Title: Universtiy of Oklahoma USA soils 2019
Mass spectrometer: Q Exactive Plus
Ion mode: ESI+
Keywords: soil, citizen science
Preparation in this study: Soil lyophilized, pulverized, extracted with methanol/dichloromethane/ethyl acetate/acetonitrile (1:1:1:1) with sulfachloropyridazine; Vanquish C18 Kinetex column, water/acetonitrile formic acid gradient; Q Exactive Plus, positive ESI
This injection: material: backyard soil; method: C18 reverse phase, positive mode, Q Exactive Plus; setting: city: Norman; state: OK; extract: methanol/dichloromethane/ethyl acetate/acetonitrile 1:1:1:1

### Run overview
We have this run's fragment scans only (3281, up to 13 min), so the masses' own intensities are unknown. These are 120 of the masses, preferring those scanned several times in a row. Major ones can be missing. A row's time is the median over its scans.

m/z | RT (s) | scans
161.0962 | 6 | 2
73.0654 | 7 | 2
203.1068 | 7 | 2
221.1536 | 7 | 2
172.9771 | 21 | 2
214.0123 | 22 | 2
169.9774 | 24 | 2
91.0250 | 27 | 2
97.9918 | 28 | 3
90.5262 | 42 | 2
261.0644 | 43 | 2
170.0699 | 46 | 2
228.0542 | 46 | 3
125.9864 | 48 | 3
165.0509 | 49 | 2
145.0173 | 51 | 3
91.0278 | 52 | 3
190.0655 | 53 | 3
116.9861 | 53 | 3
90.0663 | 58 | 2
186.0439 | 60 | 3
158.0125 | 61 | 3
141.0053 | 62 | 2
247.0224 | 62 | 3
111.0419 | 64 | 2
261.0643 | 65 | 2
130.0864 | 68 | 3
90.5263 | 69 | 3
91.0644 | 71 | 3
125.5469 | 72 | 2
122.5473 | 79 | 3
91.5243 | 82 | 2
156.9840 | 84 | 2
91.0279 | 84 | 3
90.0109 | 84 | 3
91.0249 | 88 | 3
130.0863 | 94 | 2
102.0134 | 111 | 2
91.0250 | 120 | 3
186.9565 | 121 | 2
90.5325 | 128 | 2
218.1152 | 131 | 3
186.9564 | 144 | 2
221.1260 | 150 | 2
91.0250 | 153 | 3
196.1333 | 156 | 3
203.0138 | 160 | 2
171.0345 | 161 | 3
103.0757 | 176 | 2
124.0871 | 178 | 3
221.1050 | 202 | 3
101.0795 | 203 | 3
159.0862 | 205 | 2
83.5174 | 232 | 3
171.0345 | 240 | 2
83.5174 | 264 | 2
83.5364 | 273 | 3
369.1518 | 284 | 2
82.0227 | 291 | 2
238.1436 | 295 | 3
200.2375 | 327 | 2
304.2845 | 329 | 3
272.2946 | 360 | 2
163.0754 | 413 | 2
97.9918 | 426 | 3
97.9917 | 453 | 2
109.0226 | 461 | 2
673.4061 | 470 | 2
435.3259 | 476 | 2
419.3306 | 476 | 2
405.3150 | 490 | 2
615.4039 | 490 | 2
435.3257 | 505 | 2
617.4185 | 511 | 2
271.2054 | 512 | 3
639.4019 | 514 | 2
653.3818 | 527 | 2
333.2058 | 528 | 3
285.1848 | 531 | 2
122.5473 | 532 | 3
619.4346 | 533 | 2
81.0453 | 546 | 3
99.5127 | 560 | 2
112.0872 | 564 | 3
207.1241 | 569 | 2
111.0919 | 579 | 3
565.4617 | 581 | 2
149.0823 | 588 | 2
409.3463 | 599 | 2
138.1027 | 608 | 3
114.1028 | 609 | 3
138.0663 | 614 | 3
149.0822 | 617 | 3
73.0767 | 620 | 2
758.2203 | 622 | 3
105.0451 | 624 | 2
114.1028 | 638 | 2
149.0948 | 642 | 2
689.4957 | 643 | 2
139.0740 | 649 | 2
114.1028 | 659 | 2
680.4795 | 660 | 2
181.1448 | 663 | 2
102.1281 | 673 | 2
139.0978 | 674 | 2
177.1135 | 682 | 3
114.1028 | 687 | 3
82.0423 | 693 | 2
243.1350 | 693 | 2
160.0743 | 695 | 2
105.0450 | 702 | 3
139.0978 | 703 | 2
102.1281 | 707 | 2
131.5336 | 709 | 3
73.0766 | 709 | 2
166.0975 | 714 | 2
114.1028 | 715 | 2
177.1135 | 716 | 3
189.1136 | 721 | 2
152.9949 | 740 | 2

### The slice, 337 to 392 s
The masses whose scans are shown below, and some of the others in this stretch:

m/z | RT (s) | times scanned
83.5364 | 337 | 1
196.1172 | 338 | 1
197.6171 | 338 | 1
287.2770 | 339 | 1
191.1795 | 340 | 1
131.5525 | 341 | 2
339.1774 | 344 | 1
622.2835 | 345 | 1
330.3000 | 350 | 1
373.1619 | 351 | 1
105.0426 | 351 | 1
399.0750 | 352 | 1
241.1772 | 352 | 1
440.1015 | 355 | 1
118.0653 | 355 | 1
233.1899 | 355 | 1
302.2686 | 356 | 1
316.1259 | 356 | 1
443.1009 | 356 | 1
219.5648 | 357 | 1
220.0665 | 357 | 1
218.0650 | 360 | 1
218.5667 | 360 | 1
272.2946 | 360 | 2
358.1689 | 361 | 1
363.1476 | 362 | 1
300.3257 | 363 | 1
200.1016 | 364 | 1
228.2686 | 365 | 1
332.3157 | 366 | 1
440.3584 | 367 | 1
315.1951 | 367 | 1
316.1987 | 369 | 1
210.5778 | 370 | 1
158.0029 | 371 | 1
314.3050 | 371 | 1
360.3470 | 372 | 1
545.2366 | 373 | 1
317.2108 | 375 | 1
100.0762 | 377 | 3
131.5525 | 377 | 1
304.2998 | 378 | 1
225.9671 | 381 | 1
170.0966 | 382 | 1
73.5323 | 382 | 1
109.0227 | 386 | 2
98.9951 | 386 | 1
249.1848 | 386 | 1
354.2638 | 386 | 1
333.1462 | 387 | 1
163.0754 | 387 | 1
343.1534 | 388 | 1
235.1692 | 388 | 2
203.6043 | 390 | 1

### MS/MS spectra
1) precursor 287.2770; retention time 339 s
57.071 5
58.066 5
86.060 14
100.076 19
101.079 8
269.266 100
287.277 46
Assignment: Composition C17H36NO2+; not identified further. The selected precursor is its M+1 isotope peak.

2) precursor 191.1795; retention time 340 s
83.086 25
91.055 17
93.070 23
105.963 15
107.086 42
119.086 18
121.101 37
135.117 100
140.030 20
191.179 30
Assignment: Composition C14H23+; not identified further.
Annotated peaks:
  m/z 83.086 C6H11+
  m/z 91.055 C7H7+
  m/z 93.070 C7H9+ (loss of C7H14)
  m/z 107.086 C8H11+ (loss of C6H12)
  m/z 119.086 C9H11+ (loss of C5H12)
  m/z 121.101 C9H13+ (loss of C5H10)
  m/z 135.117 C10H15+ (loss of C4H8)
  m/z 191.179 precursor

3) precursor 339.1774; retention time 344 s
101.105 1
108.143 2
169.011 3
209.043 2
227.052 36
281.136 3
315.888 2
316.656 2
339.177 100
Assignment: C16H28NaO6+; most likely C16H28O6 as [M+Na]+. No structure assigned.
Annotated peaks:
  m/z 169.011 C5H6NaO5+
  m/z 209.043 C8H10NaO5+
  m/z 227.052 C8H12NaO6+
  m/z 281.136 C13H22NaO5+ (loss of C3H6O)
  m/z 339.177 precursor

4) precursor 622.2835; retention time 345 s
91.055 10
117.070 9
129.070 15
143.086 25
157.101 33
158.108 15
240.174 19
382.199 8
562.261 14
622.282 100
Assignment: Fragments with one fitting formula: 157.101 C12H13+, 143.086 C11H11+, 129.070 C10H9+, 117.070 C9H9+, 91.055 C7H7+.

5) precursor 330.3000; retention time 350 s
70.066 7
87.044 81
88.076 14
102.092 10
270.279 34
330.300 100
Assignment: Composition C19H40NO3+; not identified further.
Candidates for C19H39NO3 [M+H]+, with the chance of each:
  CCCCCCCCCCCCCN(CCO)CCOC(C)=O (in silico) 14%
  something else 86%
Annotated peaks:
  m/z 70.066 C4H8N+
  m/z 87.044 C4H7O2+
  m/z 88.076 C4H10NO+
  m/z 102.092 C5H12NO+
  m/z 270.279 C17H36NO+ (loss of C2H4O2)
  m/z 330.300 precursor

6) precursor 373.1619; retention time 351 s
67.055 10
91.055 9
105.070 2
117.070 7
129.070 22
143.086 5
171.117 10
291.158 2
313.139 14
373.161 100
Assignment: C19H26NaO6+; most likely C19H26O6 as [M+Na]+. No structure assigned.
Annotated peaks:
  m/z 67.055 C5H7+
  m/z 91.055 C7H7+
  m/z 105.070 C8H9+
  m/z 117.070 C9H9+
  m/z 129.070 C10H9+
  m/z 143.086 C11H11+
  m/z 171.117 C13H15+
  m/z 291.158 C15H24NaO4+ (loss of C4H2O2)

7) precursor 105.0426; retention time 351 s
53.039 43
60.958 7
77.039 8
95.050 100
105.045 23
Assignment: Fragments with one fitting formula: 53.039 C4H5+.

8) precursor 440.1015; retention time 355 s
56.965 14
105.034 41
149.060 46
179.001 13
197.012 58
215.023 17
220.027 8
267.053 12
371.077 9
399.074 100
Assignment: Tentative formulas, best first: C14H27NNaO9S2+ 0.42; C19H22NO9S+ 0.41.

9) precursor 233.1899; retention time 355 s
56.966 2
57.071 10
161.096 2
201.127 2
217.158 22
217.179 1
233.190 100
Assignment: Composition C16H25O+; not identified further.
Annotated peaks:
  m/z 57.071 C4H9+
  m/z 161.096 C11H13O+ (loss of C5H12)
  m/z 217.158 C15H21O+ (loss of CH4)
  m/z 233.190 precursor

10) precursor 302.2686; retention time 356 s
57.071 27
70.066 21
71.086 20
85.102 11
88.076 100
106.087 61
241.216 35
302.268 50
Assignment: C17H36NO3+; most likely C17H35NO3 as [M+H]+. No structure assigned. Class: Fatty Acyls.
Candidates for C17H35NO3 [M+H]+, with the chance of each:
  N,N-bis(2-hydroxyethyl)tridecanamide, CCCCCCCCCCCCC(=O)N(CCO)CCO 16%
  something else 84%
Annotated peaks:
  m/z 57.071 C4H9+
  m/z 70.066 C4H8N+
  m/z 71.086 C5H11+
  m/z 85.102 C6H13+
  m/z 88.076 C4H10NO+
  m/z 106.087 C4H12NO2+
  m/z 241.216 C15H29O2+ (loss of C2H7NO)
  m/z 302.268 precursor

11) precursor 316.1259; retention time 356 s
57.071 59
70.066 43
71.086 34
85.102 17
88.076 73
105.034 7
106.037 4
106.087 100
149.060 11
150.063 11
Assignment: Fragments with one fitting formula: 106.087 C4H12NO2+, 88.076 C4H10NO+, 85.102 C6H13+, 71.086 C5H11+, 70.066 C4H8N+, 57.071 C4H9+.

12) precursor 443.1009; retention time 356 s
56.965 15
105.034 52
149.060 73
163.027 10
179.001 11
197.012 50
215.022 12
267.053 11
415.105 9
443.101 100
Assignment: Tentative formulas, best first: C22H20ClN2O6+ 0.19. Losses from the precursor: CO to 415.105.

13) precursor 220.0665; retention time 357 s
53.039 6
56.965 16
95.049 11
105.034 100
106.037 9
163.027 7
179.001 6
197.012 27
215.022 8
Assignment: Fragments with one fitting formula: 53.039 C4H5+.

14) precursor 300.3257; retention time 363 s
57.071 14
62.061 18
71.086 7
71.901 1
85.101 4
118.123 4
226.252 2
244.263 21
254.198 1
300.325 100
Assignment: Composition C19H42NO+; not identified further. Class: Organonitrogen compounds.
Annotated peaks:
  m/z 57.071 C4H9+
  m/z 62.061 C2H8NO+
  m/z 71.086 C5H11+
  m/z 85.101 C6H13+
  m/z 118.123 C6H16NO+
  m/z 226.252 C15H32N+ (loss of C4H10O)
  m/z 244.263 C15H34NO+ (loss of C4H8)
  m/z 300.325 precursor

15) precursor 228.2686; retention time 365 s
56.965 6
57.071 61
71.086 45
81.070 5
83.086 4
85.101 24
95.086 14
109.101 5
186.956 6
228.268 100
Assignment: Composition C15H34N+; not identified further. Class: Organonitrogen compounds.
Annotated peaks:
  m/z 57.071 C4H9+
  m/z 71.086 C5H11+
  m/z 83.086 C6H11+
  m/z 85.101 C6H13+
  m/z 228.268 precursor

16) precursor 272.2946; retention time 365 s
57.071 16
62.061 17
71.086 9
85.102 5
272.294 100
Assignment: C17H38NO+; most likely C17H37NO as [M+H]+. No structure assigned.
Candidates for C17H37NO [M+H]+, with the chance of each:
  CCCCCCCCCCCCCC(C)NCCO (in silico) 12%
  2-pentadecoxyethanamine, CCCCCCCCCCCCCCCOCCN 10%
  something else 78%
Annotated peaks:
  m/z 57.071 C4H9+
  m/z 62.061 C2H8NO+
  m/z 71.086 C5H11+
  m/z 85.102 C6H13+
  m/z 272.294 precursor

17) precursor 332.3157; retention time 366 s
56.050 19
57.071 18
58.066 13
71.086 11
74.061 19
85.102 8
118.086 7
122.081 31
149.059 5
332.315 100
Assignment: Composition C19H42NO3+; not identified further. Class: Organonitrogen compounds.
Candidates for C19H42NO3 [M]+, with the chance of each:
  CCCCCCCCCCCCCCC[N+](O)(CCO)CCO (in silico) 15%
  something else 85%
Annotated peaks:
  m/z 56.050 C3H6N+
  m/z 57.071 C4H9+
  m/z 58.066 C3H8N+
  m/z 71.086 C5H11+
  m/z 74.061 C3H8NO+
  m/z 85.102 C6H13+
  m/z 118.086 C5H12NO2+
  m/z 122.081 C4H12NO3+
  m/z 332.315 precursor

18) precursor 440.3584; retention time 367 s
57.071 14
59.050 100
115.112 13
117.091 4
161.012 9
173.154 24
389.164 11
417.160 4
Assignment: C22H50NO7+; most likely C22H46O7 as [M+NH4]+. No structure assigned. Class: Organooxygen compounds.
Candidates for C22H46O7 [M+NH4]+, with the chance of each:
  CCCCOCC(C)OCC(C)OCC(C)OCC(C)OCC(C)OCC(C)O 44%
  CCCCOC(C)COC(C)COC(C)COC(C)COC(C)COC(C)CO 14%
  CC(C)COC(C)COC(C)COC(C)COC(C)COC(C)COC(C)CO 5%
  something else 37%
Annotated peaks:
  m/z 57.071 C4H9+
  m/z 59.050 C3H7O+
  m/z 115.112 C7H15O+
  m/z 117.091 C6H13O2+
  m/z 173.154 C10H21O2+

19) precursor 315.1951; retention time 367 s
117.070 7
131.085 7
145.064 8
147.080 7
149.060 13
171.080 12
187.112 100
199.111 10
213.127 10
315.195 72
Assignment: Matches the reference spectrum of 1,4a-dimethyl-9-oxo-7-propan-2-yl-3,4,10,10a-tetrahydro-2H-phenanthrene-1-carboxylic acid. Formula C20H26O3, ion [M+H]+, structure CC(C)c1ccc2c(c1)C(=O)CC1C(C)(C(=O)O)CCCC21C. (Lipids and lipid-like molecules > Prenol lipids).
Annotated peaks:
  m/z 117.070 C9H9+
  m/z 131.085 C10H11+
  m/z 145.064 C10H9O+
  m/z 147.080 C10H11O+
  m/z 171.080 C12H11O+
  m/z 187.112 C13H15O+
  m/z 199.111 C14H15O+
  m/z 213.127 C15H17O+
  m/z 315.195 precursor

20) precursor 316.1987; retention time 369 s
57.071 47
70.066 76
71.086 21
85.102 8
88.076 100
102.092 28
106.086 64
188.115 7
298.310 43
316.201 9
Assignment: Fragments with one fitting formula: 106.086 C4H12NO2+, 102.092 C5H12NO+, 88.076 C4H10NO+, 85.102 C6H13+, 71.086 C5H11+, 70.066 C4H8N+, 57.071 C4H9+.

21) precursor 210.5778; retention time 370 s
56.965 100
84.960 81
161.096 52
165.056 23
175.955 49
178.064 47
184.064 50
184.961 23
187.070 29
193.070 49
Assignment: Unknown.

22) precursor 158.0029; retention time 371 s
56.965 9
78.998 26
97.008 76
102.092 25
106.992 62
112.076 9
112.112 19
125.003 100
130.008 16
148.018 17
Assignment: Losses from the precursor: CO to 130.008.

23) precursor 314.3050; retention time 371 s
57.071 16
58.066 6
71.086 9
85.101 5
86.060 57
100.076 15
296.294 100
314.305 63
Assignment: C19H40NO2+; most likely C19H39NO2 as [M+H]+. No structure assigned.
Annotated peaks:
  m/z 57.071 C4H9+
  m/z 58.066 C3H8N+
  m/z 71.086 C5H11+
  m/z 85.101 C6H13+
  m/z 86.060 C4H8NO+
  m/z 100.076 C5H10NO+
  m/z 296.294 C19H38NO+ (loss of H2O)
  m/z 314.305 precursor

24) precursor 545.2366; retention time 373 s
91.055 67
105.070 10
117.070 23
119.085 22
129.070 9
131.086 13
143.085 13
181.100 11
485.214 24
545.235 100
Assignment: C27H38NaO10+; most likely C27H38O10 as [M+Na]+. No structure assigned.
Annotated peaks:
  m/z 91.055 C7H7+
  m/z 105.070 C8H9+
  m/z 117.070 C9H9+
  m/z 119.085 C9H11+
  m/z 129.070 C10H9+
  m/z 131.086 C10H11+
  m/z 143.085 C11H11+
  m/z 485.214 C25H34NaO8+ (loss of C2H4O2)
  m/z 545.235 precursor

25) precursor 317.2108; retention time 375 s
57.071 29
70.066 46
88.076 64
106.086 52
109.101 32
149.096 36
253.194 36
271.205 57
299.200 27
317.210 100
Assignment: Losses from the precursor: H2O to 299.200, CH2O2 to 271.205, CH2O2 + H2O to 253.194. Fragments with one fitting formula: 109.101 C8H13+, 106.086 C4H12NO2+, 88.076 C4H10NO+, 70.066 C4H8N+, 57.071 C4H9+.

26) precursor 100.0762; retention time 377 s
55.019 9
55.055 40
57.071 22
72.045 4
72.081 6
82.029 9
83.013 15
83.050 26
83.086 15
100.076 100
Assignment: C5H10NO+; most likely C5H9NO as [M+H]+. No structure assigned.
Annotated peaks:
  m/z 55.019 C3H3O+ (loss of C2H7N)
  m/z 55.055 C4H7+ (loss of CH3NO)
  m/z 57.071 C4H9+ (loss of HNCO)
  m/z 72.045 C3H6NO+ (loss of C2H4)
  m/z 72.081 C4H10N+ (loss of CO)
  m/z 83.050 C5H7O+ (loss of NH3)
  m/z 100.076 precursor

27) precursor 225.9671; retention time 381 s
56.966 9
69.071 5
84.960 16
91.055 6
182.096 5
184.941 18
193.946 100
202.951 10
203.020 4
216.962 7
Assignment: Reads as inorganic or metal-containing ion.

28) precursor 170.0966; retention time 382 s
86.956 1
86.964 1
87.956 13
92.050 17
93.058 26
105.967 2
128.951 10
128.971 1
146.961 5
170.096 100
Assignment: Composition C12H12N+; not identified further. Class: Benzene and substituted derivatives.
Annotated peaks:
  m/z 92.050 C6H6N+ (loss of C6H6)
  m/z 93.058 C6H7N+•
  m/z 170.096 precursor

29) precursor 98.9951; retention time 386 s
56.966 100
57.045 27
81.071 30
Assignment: Reads as inorganic or metal-containing ion. This scan alone may not settle the call.

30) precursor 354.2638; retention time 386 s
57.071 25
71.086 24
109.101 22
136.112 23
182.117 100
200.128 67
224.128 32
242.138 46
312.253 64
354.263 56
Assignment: Composition C20H36NO4+; not identified further.
Annotated peaks:
  m/z 57.071 C4H9+
  m/z 71.086 C5H11+
  m/z 109.101 C8H13+
  m/z 136.112 C9H14N+
  m/z 182.117 C10H16NO2+
  m/z 200.128 C10H18NO3+
  m/z 224.128 C12H18NO3+
  m/z 242.138 C12H20NO4+
  m/z 312.253 C18H34NO3+ (loss of C2H2O)
  m/z 354.263 precursor

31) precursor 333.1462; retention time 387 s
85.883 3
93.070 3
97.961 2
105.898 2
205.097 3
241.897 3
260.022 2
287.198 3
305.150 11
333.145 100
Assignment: Composition C20H22NaO3+; not identified further. Another ion of the same compound would help confirm this.

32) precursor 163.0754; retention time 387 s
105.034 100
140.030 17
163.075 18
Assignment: Composition C10H11O2+; not identified further.
Candidates, with the chance of each:
  3-hydroxypropyl benzoate, O=C(OCCCO)c1ccccc1 as [M+H-H2O]+ 5%
  Benzoylacetone, CC(=O)CC(=O)c1ccccc1 as [M+H]+ 5%
  Allyl benzoate, C=CCOC(=O)c1ccccc1 as [M+H]+ 4%
  something else 86%
Annotated peaks:
  m/z 105.034 C7H5O+ (loss of C3H6O)
  m/z 163.075 precursor

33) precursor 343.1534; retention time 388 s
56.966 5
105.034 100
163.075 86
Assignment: Tentatively Di(propylene glycol) dibenzoate, CC(COCC(C)OC(=O)c1ccccc1)OC(=O)c1ccccc1 (C20H22O5, [M+H]+).
Candidates for C20H22O5 [M+H]+, with the chance of each:
  Di(propylene glycol) dibenzoate, CC(COCC(C)OC(=O)c1ccccc1)OC(=O)c1ccccc1 57%
  3-(3-benzoyloxypropoxy)propyl benzoate, O=C(OCCCOCCCOC(=O)c1ccccc1)c1ccccc1 16%
  2-(2-benzoyloxypropoxy)propyl benzoate, CC(COC(=O)c1ccccc1)OCC(C)OC(=O)c1ccccc1 11%
  3-(2-benzoyloxypropoxy)propyl benzoate, CC(COCCCOC(=O)c1ccccc1)OC(=O)c1ccccc1 10%
  something else 6%
Annotated peaks:
  m/z 105.034 C7H5O+
  m/z 163.075 C10H11O2+

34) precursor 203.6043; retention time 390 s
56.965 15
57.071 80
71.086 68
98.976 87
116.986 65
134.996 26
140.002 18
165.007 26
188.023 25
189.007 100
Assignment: Unassigned.

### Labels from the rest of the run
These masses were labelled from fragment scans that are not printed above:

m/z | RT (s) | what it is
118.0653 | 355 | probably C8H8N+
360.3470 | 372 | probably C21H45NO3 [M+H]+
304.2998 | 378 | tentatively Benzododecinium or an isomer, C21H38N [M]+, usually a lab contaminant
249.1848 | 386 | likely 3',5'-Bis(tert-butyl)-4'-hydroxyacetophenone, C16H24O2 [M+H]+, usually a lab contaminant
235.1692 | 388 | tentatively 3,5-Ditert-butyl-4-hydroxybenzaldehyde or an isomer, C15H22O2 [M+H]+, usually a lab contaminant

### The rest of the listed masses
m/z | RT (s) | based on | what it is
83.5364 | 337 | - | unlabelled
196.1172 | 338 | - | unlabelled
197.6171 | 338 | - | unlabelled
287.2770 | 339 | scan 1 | perhaps an isotope peak of C17H36NO2+
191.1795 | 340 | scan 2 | C14H23+
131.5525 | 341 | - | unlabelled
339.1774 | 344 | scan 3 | probably C16H28O6 [M+Na]+
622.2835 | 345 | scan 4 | unlabelled
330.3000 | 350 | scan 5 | C19H40NO3+
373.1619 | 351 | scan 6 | probably C19H26O6 [M+Na]+
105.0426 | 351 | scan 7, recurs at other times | unlabelled (perhaps background, or a peak's tail)
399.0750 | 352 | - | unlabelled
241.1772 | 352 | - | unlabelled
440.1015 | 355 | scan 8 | unlabelled
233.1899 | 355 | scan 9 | C16H25O+
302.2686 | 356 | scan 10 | probably C17H35NO3 [M+H]+
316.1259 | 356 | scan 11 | unlabelled
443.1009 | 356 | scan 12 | unlabelled
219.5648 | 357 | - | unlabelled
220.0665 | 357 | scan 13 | unlabelled
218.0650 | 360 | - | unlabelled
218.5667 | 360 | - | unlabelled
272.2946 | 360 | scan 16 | probably C17H37NO [M+H]+
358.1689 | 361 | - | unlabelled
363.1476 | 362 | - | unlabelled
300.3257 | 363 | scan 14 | C19H42NO+
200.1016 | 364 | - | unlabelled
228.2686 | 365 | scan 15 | C15H34N+
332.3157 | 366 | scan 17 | C19H42NO3+
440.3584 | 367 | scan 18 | probably C22H46O7 [M+NH4]+
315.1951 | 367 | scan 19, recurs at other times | putatively 1,4a-dimethyl-9-oxo-7-propan-2-yl-3,4,10,10a-tetrahydro-2H-phenanthrene-1-carboxylic acid, C20H26O3 [M+H]+ (perhaps background, or a peak's tail)
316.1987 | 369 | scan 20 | unlabelled
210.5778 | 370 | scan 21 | unlabelled
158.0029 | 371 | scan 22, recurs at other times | unlabelled (perhaps background, or a peak's tail)
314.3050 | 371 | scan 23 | probably C19H39NO2 [M+H]+
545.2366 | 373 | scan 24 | probably C27H38O10 [M+Na]+
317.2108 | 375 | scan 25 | unlabelled
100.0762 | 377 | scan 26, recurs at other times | probably C5H9NO [M+H]+ (perhaps background, or a peak's tail)
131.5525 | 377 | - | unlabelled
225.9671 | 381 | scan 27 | probably an inorganic or metal-containing ion
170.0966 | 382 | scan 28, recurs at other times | C12H12N+ (perhaps background, or a peak's tail)
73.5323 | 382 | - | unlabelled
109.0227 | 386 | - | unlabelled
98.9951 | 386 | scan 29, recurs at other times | probably an inorganic or metal-containing ion (perhaps background, or a peak's tail)
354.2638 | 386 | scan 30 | C20H36NO4+
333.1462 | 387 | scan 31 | probably C20H22NaO3+
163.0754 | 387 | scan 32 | C10H11O2+
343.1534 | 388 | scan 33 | tentatively Di(propylene glycol) dibenzoate, C20H22O5 [M+H]+, usually a lab contaminant
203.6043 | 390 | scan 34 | unlabelled